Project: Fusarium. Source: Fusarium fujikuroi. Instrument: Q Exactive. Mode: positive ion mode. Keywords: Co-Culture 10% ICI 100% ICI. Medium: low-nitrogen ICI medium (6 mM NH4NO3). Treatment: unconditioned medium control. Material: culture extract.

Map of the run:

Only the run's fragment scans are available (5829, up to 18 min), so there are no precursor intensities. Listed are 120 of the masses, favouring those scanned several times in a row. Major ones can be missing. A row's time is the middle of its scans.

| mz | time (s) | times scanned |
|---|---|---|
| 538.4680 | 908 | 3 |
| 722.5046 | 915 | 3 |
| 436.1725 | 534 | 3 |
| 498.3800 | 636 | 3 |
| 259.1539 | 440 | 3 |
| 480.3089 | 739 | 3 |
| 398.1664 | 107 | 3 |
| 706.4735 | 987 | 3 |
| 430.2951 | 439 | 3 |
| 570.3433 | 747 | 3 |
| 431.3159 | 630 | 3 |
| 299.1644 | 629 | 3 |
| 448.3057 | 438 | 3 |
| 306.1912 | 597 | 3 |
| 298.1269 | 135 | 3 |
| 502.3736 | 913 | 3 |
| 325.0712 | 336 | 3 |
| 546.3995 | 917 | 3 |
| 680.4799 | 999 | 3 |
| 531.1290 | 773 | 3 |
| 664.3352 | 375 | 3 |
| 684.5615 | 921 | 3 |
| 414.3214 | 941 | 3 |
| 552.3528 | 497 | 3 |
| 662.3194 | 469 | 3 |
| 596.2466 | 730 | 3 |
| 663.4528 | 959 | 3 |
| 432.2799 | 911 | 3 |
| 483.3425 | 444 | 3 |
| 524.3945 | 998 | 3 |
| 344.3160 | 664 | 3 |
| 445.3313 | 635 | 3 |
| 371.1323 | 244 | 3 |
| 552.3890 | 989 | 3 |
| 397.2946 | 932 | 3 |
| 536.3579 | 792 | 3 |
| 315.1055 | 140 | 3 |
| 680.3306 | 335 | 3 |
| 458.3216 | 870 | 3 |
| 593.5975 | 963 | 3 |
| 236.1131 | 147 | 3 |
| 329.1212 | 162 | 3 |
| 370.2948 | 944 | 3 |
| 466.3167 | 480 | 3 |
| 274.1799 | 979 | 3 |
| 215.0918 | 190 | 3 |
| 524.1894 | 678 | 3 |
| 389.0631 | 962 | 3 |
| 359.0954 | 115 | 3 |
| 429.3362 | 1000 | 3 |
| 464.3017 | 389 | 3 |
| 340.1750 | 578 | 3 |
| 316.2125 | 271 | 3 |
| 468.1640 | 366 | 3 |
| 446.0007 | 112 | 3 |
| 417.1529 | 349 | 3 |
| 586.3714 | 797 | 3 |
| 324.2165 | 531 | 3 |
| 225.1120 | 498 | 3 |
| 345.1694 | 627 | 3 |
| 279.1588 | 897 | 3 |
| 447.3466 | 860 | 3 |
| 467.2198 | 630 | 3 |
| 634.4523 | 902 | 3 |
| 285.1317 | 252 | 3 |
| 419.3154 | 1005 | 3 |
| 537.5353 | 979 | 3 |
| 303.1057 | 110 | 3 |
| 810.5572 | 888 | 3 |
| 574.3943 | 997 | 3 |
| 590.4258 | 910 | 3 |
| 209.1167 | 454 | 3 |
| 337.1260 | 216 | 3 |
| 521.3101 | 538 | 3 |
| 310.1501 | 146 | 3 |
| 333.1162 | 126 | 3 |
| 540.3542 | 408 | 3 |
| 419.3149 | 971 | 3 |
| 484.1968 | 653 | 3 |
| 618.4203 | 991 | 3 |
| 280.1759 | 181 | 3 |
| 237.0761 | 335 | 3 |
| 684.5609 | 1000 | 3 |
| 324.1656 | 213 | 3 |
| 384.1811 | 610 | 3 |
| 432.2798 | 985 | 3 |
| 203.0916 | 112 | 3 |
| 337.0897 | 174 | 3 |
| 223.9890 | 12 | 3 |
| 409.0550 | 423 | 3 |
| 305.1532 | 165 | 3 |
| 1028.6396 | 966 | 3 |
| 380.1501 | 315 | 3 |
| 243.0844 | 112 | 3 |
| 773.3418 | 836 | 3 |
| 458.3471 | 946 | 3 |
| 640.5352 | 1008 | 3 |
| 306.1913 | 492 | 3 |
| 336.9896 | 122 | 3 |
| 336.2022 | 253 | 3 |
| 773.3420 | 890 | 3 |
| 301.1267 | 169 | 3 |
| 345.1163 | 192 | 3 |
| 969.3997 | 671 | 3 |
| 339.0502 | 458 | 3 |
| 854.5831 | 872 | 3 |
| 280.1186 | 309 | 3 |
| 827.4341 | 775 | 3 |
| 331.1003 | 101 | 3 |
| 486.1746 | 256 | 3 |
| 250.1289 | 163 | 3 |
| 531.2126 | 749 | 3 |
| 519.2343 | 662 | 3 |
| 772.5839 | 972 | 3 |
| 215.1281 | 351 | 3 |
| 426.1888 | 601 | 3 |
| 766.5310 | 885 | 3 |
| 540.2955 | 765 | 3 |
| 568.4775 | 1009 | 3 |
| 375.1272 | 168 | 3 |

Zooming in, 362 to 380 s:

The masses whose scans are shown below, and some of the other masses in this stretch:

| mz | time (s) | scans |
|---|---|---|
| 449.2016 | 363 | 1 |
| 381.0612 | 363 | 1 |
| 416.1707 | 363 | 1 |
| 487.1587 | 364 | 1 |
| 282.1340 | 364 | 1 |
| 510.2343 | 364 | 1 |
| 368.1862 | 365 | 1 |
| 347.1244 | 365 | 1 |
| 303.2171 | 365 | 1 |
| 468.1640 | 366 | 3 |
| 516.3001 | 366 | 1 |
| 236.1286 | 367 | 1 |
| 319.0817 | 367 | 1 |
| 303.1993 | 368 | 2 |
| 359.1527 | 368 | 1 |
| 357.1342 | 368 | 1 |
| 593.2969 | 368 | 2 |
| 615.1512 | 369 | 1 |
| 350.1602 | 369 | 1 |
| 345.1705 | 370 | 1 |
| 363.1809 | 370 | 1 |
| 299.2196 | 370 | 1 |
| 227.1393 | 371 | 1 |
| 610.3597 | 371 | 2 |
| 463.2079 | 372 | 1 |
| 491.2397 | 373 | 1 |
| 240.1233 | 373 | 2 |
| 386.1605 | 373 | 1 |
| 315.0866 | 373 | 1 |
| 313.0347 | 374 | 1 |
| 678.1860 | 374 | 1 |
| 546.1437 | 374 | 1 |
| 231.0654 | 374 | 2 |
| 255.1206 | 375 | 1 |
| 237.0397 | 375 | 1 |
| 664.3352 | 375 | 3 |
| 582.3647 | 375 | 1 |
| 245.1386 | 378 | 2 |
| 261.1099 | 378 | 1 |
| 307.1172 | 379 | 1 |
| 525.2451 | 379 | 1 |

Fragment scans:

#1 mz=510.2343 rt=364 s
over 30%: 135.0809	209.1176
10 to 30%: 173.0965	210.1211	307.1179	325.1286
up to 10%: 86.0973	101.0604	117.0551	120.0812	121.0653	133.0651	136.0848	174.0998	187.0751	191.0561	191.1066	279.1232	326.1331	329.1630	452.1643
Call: C25H36NO10+; most likely C25H32O10 as [M+NH4]+. No structure assigned. (p = 0.92).
Annotated peaks: 135.0809 C9H11O+ | 173.0965 C12H13O+ | 209.1176 C12H17O3+ | 307.1179 C16H19O6+ | 325.1286 C16H21O7+

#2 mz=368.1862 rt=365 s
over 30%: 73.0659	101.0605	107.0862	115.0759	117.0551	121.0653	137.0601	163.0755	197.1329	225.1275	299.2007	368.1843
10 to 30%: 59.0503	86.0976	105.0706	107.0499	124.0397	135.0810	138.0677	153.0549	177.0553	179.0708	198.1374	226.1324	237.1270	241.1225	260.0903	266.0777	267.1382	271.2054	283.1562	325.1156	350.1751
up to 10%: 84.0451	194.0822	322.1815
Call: Ion formula probably C22H26NO4+. (p = 0.65).
Annotated peaks: 59.0503 C3H7O+ | 73.0659 C4H9O+ | 84.0451 C4H6NO+ | 86.0976 C5H12N+ | 101.0605 C5H9O2+ | 105.0706 C8H9+ | 107.0499 C7H7O+ | 107.0862 C8H11+ | 115.0759 C6H11O2+ | 117.0551 C5H9O3+ | 121.0653 C8H9O+ | 124.0397 C6H6NO2+ | 135.0810 C9H11O+ | 137.0601 C8H9O2+ | 138.0677 C8H10O2+• | 153.0549 C8H9O3+ | 163.0755 C10H11O2+ | 177.0553 C10H9O3+ | 179.0708 C10H11O3+ | 194.0822 C10H12NO3+ | 197.1329 C15H17+ | 225.1275 C16H17O+ | 237.1270 C17H17O+ | 241.1225 C16H17O2+ | 267.1382 C18H19O2+ | 283.1562 C18H21NO2+• | 322.1815 C21H24NO2+ (CH2O2 lost) | 350.1751 C22H24NO3+ (H2O lost) | 368.1843 precursor

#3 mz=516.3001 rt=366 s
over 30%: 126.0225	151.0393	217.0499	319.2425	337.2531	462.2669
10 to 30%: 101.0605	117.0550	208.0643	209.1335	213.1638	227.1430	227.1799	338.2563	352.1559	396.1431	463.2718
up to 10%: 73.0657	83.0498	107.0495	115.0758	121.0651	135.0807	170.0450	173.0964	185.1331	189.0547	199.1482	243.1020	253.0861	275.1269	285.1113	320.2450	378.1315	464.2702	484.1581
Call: [M+H]+ of C26H45NO7S: Taurocholic acid, CC(CCC(=O)NCCS(=O)(=O)O)C1CCC2C3C(O)CC4CC(O)CCC4(C)C3CC(O)C12C, or an isomer much like it. (p = 0.93).
Candidates for C26H45NO7S [M+H]+, with the chance of each: Taurocholic acid, CC(CCC(=O)NCCS(=O)(=O)O)C1CCC2C3C(O)CC4CC(O)CCC4(C)C3CC(O)C12C (44%) | CC(CCC(=O)NCCS(=O)(=O)O)C1CCC2C3(O)CCC4CC(O)CCC4(C)C3CC(O)C12C (13%) | CC(CCC(=O)NCCS(=O)(=O)O)C1CCC2(O)C3C(O)CC4CC(O)CCC4(C)C3CCC12C (4%) | CC(CCC(=O)NCCS(=O)(=O)O)C1C(O)CC2C3C(O)CC4CC(O)CCC4(C)C3CCC21C (4%) | CC1CC(O)CC2CC(O)C3C(CC(O)C4(C)C(C(C)CCC(=O)NCCS(=O)(=O)O)CCC34)C12 (4%) | none of these (31%)
Annotated peaks: 73.0657 C4H9O+ | 83.0498 C5H7O+ | 101.0605 C5H9O2+ | 107.0495 C7H7O+ | 115.0758 C6H11O2+ | 117.0550 C5H9O3+ | 121.0651 C8H9O+ | 126.0225 C2H8NO3S+ | 135.0807 C9H11O+ | 151.0393 C8H7O3+ | 170.0450 C7H8NO4+ | 173.0964 C12H13O+ | 185.1331 C14H17+ | 189.0547 C11H9O3+ | 199.1482 C15H19+ | 208.0643 C7H14NO4S+ | 209.1335 C16H17+ | 213.1638 C16H21+ | 217.0499 C12H9O4+ | 227.1430 C16H19O+ | 227.1799 C17H23+ | 243.1020 C15H15O3+ | 253.0861 C16H13O3+ | 319.2425 C24H31+ | 337.2531 C24H33O+ | 462.2669 C26H40NO4S+ (3 H2O lost)

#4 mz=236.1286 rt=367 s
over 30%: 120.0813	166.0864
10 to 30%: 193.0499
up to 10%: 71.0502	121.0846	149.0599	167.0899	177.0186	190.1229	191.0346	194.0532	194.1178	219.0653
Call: Neutral formula C13H17NO3 ([M+H]+); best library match Phe-C4:0, SMILES CCCC(=O)NC(Cc1ccccc1)C(=O)O.
Annotated peaks: 71.0502 C4H7O+ (piece *C(=O)CCC) | 120.0813 C8H10N+ phenylalanine immonium | 149.0599 C9H9O2+ (piece *C(Cc1ccccc1)C(=O)O) | 166.0864 C9H12NO2+ (piece *NC(Cc1ccccc1)C(=O)O) | 190.1229 C12H16NO+ (CH2O2 lost)

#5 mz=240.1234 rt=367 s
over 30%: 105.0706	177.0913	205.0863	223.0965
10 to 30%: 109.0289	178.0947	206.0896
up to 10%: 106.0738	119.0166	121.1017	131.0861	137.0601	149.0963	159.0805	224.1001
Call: C12H18NO4+; most likely C12H14O4 as [M+NH4]+. No structure assigned. (p = 0.99).
Annotated peaks: 105.0706 C8H9+ | 109.0289 C6H5O2+ | 149.0963 C10H13O+ (C2H5NO3 lost) | 159.0805 C11H11O+ | 177.0913 C11H13O2+ (CH5NO2 lost) | 205.0863 C12H13O3+ (H2O + NH3 lost) | 223.0965 C12H15O4+ (NH3 lost)

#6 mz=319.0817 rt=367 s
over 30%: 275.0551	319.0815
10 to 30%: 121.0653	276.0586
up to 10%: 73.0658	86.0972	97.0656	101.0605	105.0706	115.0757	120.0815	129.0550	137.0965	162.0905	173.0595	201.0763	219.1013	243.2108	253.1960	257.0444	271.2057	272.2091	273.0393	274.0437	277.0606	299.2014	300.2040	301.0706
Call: Formula C16H14O7 ([M+H]+), rings plus double bonds: 10. No structure assigned.
Annotated peaks: 73.0658 C4H9O+ | 101.0605 C5H9O2+ | 105.0706 C8H9+ | 121.0653 C8H9O+ | 257.0444 C14H9O5+ (C2H6O2 lost) | 273.0393 C14H9O6+ (C2H6O lost) | 275.0551 C14H11O6+ (C2H4O lost) | 301.0706 C16H13O6+ (H2O lost) | 319.0815 precursor

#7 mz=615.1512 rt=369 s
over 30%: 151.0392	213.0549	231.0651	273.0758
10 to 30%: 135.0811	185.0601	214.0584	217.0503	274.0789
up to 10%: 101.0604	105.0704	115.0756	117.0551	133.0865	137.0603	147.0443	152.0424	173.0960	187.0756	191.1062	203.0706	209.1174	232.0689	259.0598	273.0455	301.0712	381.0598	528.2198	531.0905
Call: Candidate ion formulas, none certain: C21H31N2O19+ 0.35. Small ions: 135.0811 C9H11O+, 105.0704 C8H9+, 101.0604 C5H9O2+.

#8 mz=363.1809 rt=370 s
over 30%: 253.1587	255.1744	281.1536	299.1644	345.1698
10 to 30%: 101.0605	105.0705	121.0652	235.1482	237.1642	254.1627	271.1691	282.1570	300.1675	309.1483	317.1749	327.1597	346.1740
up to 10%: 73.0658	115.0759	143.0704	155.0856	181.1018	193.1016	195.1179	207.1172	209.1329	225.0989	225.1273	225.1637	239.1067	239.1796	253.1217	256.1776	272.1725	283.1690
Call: C20H27O6+; most likely C20H26O6 as [M+H]+. No structure assigned. (p = 0.86).
Annotated peaks: 73.0658 C4H9O+ | 101.0605 C5H9O2+ | 105.0705 C8H9+ | 115.0759 C6H11O2+ | 121.0652 C8H9O+ | 143.0704 C7H11O3+ | 155.0856 C12H11+ | 181.1018 C14H13+ | 193.1016 C15H13+ | 195.1179 C15H15+ | 209.1329 C16H17+ | 225.1273 C16H17O+ | 225.1637 C17H21+ | 235.1482 C18H19+ | 237.1642 C18H21+ | 239.1796 C18H23+ | 253.1587 C18H21O+ | 255.1744 C18H23O+ | 271.1691 C18H23O2+ (C2H4O4 lost) | 281.1536 C19H21O2+ | 283.1690 C19H23O2+ (CH4O4 lost) | 299.1644 C19H23O3+ (CH2O2 + H2O lost) | 309.1483 C20H21O3+ (3 H2O lost) | 317.1749 C19H25O4+ (CH2O2 lost) | 327.1597 C20H23O4+ (2 H2O lost) | 345.1698 C20H25O5+ (H2O lost)

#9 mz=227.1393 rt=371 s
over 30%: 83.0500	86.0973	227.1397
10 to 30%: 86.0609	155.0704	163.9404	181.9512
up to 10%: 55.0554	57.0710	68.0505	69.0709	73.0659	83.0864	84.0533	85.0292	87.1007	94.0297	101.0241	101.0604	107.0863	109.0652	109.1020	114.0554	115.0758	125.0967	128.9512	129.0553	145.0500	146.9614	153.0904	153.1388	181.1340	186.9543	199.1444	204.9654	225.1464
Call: C11H19N2O3+; most likely C11H18N2O3 as [M+H]+. No structure assigned. (p = 0.98).
Annotated peaks: 55.0554 C4H7+ | 57.0710 C4H9+ | 68.0505 C4H6N+ | 69.0709 C5H9+ | 73.0659 C4H9O+ | 83.0500 C5H7O+ | 83.0864 C6H11+ | 85.0292 C4H5O2+ | 86.0609 C4H8NO+ | 86.0973 C5H12N+ | 94.0297 C5H4NO+ | 101.0241 C4H5O3+ | 101.0604 C5H9O2+ | 107.0863 C8H11+ | 109.0652 C7H9O+ | 109.1020 C8H13+ | 114.0554 C5H8NO2+ | 115.0758 C6H11O2+ | 125.0967 C8H13O+ | 129.0553 C6H9O3+ (C5H10N2 lost) | 153.1388 C9H17N2+ (C2H2O3 lost) | 155.0704 C8H11O3+ (C3H8N2 lost) | 181.1340 C10H17N2O+ (CH2O2 lost) | 199.1444 C10H19N2O2+ (CO lost) | 227.1397 precursor

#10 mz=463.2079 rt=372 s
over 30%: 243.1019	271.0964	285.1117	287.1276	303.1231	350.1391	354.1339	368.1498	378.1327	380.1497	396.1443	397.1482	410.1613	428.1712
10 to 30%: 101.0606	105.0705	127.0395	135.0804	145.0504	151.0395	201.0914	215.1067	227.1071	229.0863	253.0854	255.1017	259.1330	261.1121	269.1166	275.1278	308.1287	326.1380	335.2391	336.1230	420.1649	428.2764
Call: Ion formula probably C23H31N2O8+. This ion alone may not settle the call. (p = 0.72).
Annotated peaks: 101.0606 C5H9O2+ | 105.0705 C8H9+ | 127.0395 C6H7O3+ | 135.0804 C9H11O+ | 145.0504 C6H9O4+ | 151.0395 C8H7O3+ | 201.0914 C13H13O2+ | 215.1067 C14H15O2+ | 227.1071 C15H15O2+ | 229.0863 C14H13O3+ | 243.1019 C15H15O3+ | 255.1017 C16H15O3+ | 259.1330 C16H19O3+ | 261.1121 C15H17O4+ | 271.0964 C16H15O4+ | 275.1278 C16H19O4+ | 285.1117 C17H17O4+ | 287.1276 C17H19O4+ | 303.1231 C17H19O5+ | 326.1380 C16H22O7+• | 336.1230 C20H18NO4+ | 350.1391 C21H20NO4+ | 354.1339 C20H20NO5+ | 368.1498 C21H22NO5+ | 378.1327 C19H22O8+• | 380.1497 C22H22NO5+ | 396.1443 C22H22NO6+ | 410.1613 C23H24NO6+ (2 H2O + NH3 lost) | 420.1649 C21H26NO8+ (C2H5N lost) | 428.1712 C23H26NO7+ (H2O + NH3 lost)

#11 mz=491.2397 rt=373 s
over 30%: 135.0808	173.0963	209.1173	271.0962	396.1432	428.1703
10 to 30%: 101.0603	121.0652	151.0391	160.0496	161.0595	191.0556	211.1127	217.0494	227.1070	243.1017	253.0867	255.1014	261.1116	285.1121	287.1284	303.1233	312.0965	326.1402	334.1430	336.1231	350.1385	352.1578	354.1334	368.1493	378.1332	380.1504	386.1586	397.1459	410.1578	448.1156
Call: Small ions: 135.0808 C9H11O+, 121.0652 C8H9O+, 101.0603 C5H9O2+.

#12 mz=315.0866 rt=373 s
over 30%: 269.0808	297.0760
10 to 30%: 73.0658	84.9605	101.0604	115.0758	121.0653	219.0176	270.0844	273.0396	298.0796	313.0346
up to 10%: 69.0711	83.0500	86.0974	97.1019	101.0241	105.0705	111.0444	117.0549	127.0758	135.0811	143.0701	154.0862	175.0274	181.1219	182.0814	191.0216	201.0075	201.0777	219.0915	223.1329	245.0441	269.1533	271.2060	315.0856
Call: C17H15O6+; most likely C17H14O6 as [M+H]+. No structure assigned. (p = 0.72).
Annotated peaks: 83.0500 C5H7O+ | 101.0604 C5H9O2+ | 105.0705 C8H9+ | 111.0444 C6H7O2+ | 117.0549 C5H9O3+ | 121.0653 C8H9O+ | 269.0808 C16H13O4+ (CH2O2 lost) | 273.0396 C14H9O6+ (C3H6 lost) | 297.0760 C17H13O5+ (H2O lost) | 315.0856 precursor

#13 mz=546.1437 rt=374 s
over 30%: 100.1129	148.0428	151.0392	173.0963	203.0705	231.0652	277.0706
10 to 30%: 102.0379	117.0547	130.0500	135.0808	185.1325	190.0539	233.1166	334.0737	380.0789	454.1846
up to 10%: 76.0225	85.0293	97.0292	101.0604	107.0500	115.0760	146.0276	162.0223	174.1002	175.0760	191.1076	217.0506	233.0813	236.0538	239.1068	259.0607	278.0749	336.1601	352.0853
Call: Ion formula probably C26H28NO10S+. (p = 0.61).
Annotated peaks: 76.0225 C2H6NS+ | 85.0293 C4H5O2+ | 97.0292 C5H5O2+ | 100.1129 C6H14N+ | 101.0604 C5H9O2+ | 102.0379 C4H8NS+ | 107.0500 C7H7O+ | 115.0760 C6H11O2+ | 117.0547 C5H9O3+ | 130.0500 C5H8NO3+ | 135.0808 C9H11O+ | 146.0276 C5H8NO2S+ | 148.0428 C5H10NO2S+ | 151.0392 C8H7O3+ | 162.0223 C5H8NO3S+ | 173.0963 C12H13O+ | 175.0760 C11H11O2+ | 185.1325 C14H17+ | 190.0539 C7H12NO3S+ | 191.1076 C12H15O2+ | 203.0705 C12H11O3+ | 217.0506 C12H9O4+ | 231.0652 C13H11O4+ | 233.0813 C13H13O4+ | 236.0538 C15H10NS+ | 239.1068 C16H15O2+ | 259.0607 C14H11O5+ | 277.0706 C14H13O6+ | 334.0737 C19H12NO5+ | 336.1601 C21H22NO3+ | 352.0853 C16H18NO6S+ | 380.0789 C20H14NO7+

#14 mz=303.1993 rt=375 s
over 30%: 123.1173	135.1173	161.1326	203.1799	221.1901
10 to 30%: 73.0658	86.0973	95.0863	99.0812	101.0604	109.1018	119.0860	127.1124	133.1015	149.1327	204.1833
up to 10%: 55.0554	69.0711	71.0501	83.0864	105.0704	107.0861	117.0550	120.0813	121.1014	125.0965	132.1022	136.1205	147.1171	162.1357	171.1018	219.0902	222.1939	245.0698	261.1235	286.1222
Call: Small ions: 127.1124 C8H15O+, 125.0965 C8H13O+, 123.1173 C9H15+, 117.0550 C5H9O3+, 109.1018 C8H13+, 101.0604 C5H9O2+, 99.0812 C6H11O+, 95.0863 C7H11+, 86.0973 C5H12N+, 83.0864 C6H11+, 73.0658 C4H9O+, 71.0501 C4H7O+. Commonly read as 86.0973 (leucine or isoleucine immonium), though other structures fit.

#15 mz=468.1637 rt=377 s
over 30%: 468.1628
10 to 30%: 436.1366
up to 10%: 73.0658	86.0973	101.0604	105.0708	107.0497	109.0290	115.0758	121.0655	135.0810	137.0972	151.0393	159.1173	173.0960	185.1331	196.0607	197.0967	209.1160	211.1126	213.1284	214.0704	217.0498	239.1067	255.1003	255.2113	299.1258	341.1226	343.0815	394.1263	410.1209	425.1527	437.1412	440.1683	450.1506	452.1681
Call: Small ions: 159.1173 C12H15+, 137.0972 C9H13O+, 135.0810 C9H11O+, 121.0655 C8H9O+, 115.0758 C6H11O2+, 109.0290 C6H5O2+, 107.0497 C7H7O+, 105.0708 C8H9+, 101.0604 C5H9O2+, 86.0973 C5H12N+, 73.0658 C4H9O+. Commonly read as 86.0973 (leucine or isoleucine immonium), though other structures fit.

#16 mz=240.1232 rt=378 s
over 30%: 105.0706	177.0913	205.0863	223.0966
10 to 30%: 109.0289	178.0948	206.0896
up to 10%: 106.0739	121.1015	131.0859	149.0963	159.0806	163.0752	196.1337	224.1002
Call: C12H18NO4+; most likely C12H14O4 as [M+NH4]+. No structure assigned. (p = 0.99).
Annotated peaks: 105.0706 C8H9+ | 109.0289 C6H5O2+ | 149.0963 C10H13O+ (C2H5NO3 lost) | 159.0806 C11H11O+ | 177.0913 C11H13O2+ (CH5NO2 lost) | 205.0863 C12H13O3+ (H2O + NH3 lost) | 223.0966 C12H15O4+ (NH3 lost)

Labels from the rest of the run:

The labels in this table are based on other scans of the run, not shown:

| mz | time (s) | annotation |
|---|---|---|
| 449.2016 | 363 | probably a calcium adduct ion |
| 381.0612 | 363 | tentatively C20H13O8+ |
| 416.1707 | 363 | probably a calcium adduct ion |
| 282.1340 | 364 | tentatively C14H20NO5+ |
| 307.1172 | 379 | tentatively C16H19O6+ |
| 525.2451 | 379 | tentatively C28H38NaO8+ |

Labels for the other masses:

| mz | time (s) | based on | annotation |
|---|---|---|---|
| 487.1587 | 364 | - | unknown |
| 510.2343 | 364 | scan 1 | probably C25H32O10 [M+NH4]+ |
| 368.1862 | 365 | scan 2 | tentatively C22H26NO4+ |
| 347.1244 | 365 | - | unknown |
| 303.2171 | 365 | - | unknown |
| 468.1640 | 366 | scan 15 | unknown |
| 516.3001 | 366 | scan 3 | Taurocholic acid or an isomer, C26H45NO7S [M+H]+ |
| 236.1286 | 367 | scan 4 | putatively Phe-C4:0, C13H17NO3 [M+H]+ |
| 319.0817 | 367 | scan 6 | probably C16H14O7 [M+H]+ |
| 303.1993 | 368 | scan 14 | unknown |
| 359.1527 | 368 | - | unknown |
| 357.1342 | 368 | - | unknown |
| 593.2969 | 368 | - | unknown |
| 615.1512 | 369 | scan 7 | unknown |
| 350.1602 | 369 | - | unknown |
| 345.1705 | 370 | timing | probably [M+H-H2O]+ of the molecule that gives 363.1809 (C20H26O6) |
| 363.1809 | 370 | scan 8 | probably C20H26O6 [M+H]+ |
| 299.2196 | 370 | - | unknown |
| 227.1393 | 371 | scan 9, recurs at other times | probably C11H18N2O3 [M+H]+ (perhaps background, or a peak's tail) |
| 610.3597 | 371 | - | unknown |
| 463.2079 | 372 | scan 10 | tentatively C23H31N2O8+ |
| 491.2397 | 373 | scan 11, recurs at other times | unknown (perhaps background, or a peak's tail) |
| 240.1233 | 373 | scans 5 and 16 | probably C12H14O4 [M+NH4]+ |
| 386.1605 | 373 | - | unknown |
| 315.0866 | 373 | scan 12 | probably C17H14O6 [M+H]+ |
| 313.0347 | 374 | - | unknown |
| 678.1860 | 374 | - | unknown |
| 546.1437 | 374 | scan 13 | tentatively C26H28NO10S+ |
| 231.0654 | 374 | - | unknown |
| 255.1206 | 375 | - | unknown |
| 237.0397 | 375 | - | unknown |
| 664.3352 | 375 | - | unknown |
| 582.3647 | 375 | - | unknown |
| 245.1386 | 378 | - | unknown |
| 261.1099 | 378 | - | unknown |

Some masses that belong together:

- At 370 s, 2 masses probably come from one molecule, C20H26O6: 363.1809 [M+H]+ and 345.1705 [M+H-H2O]+.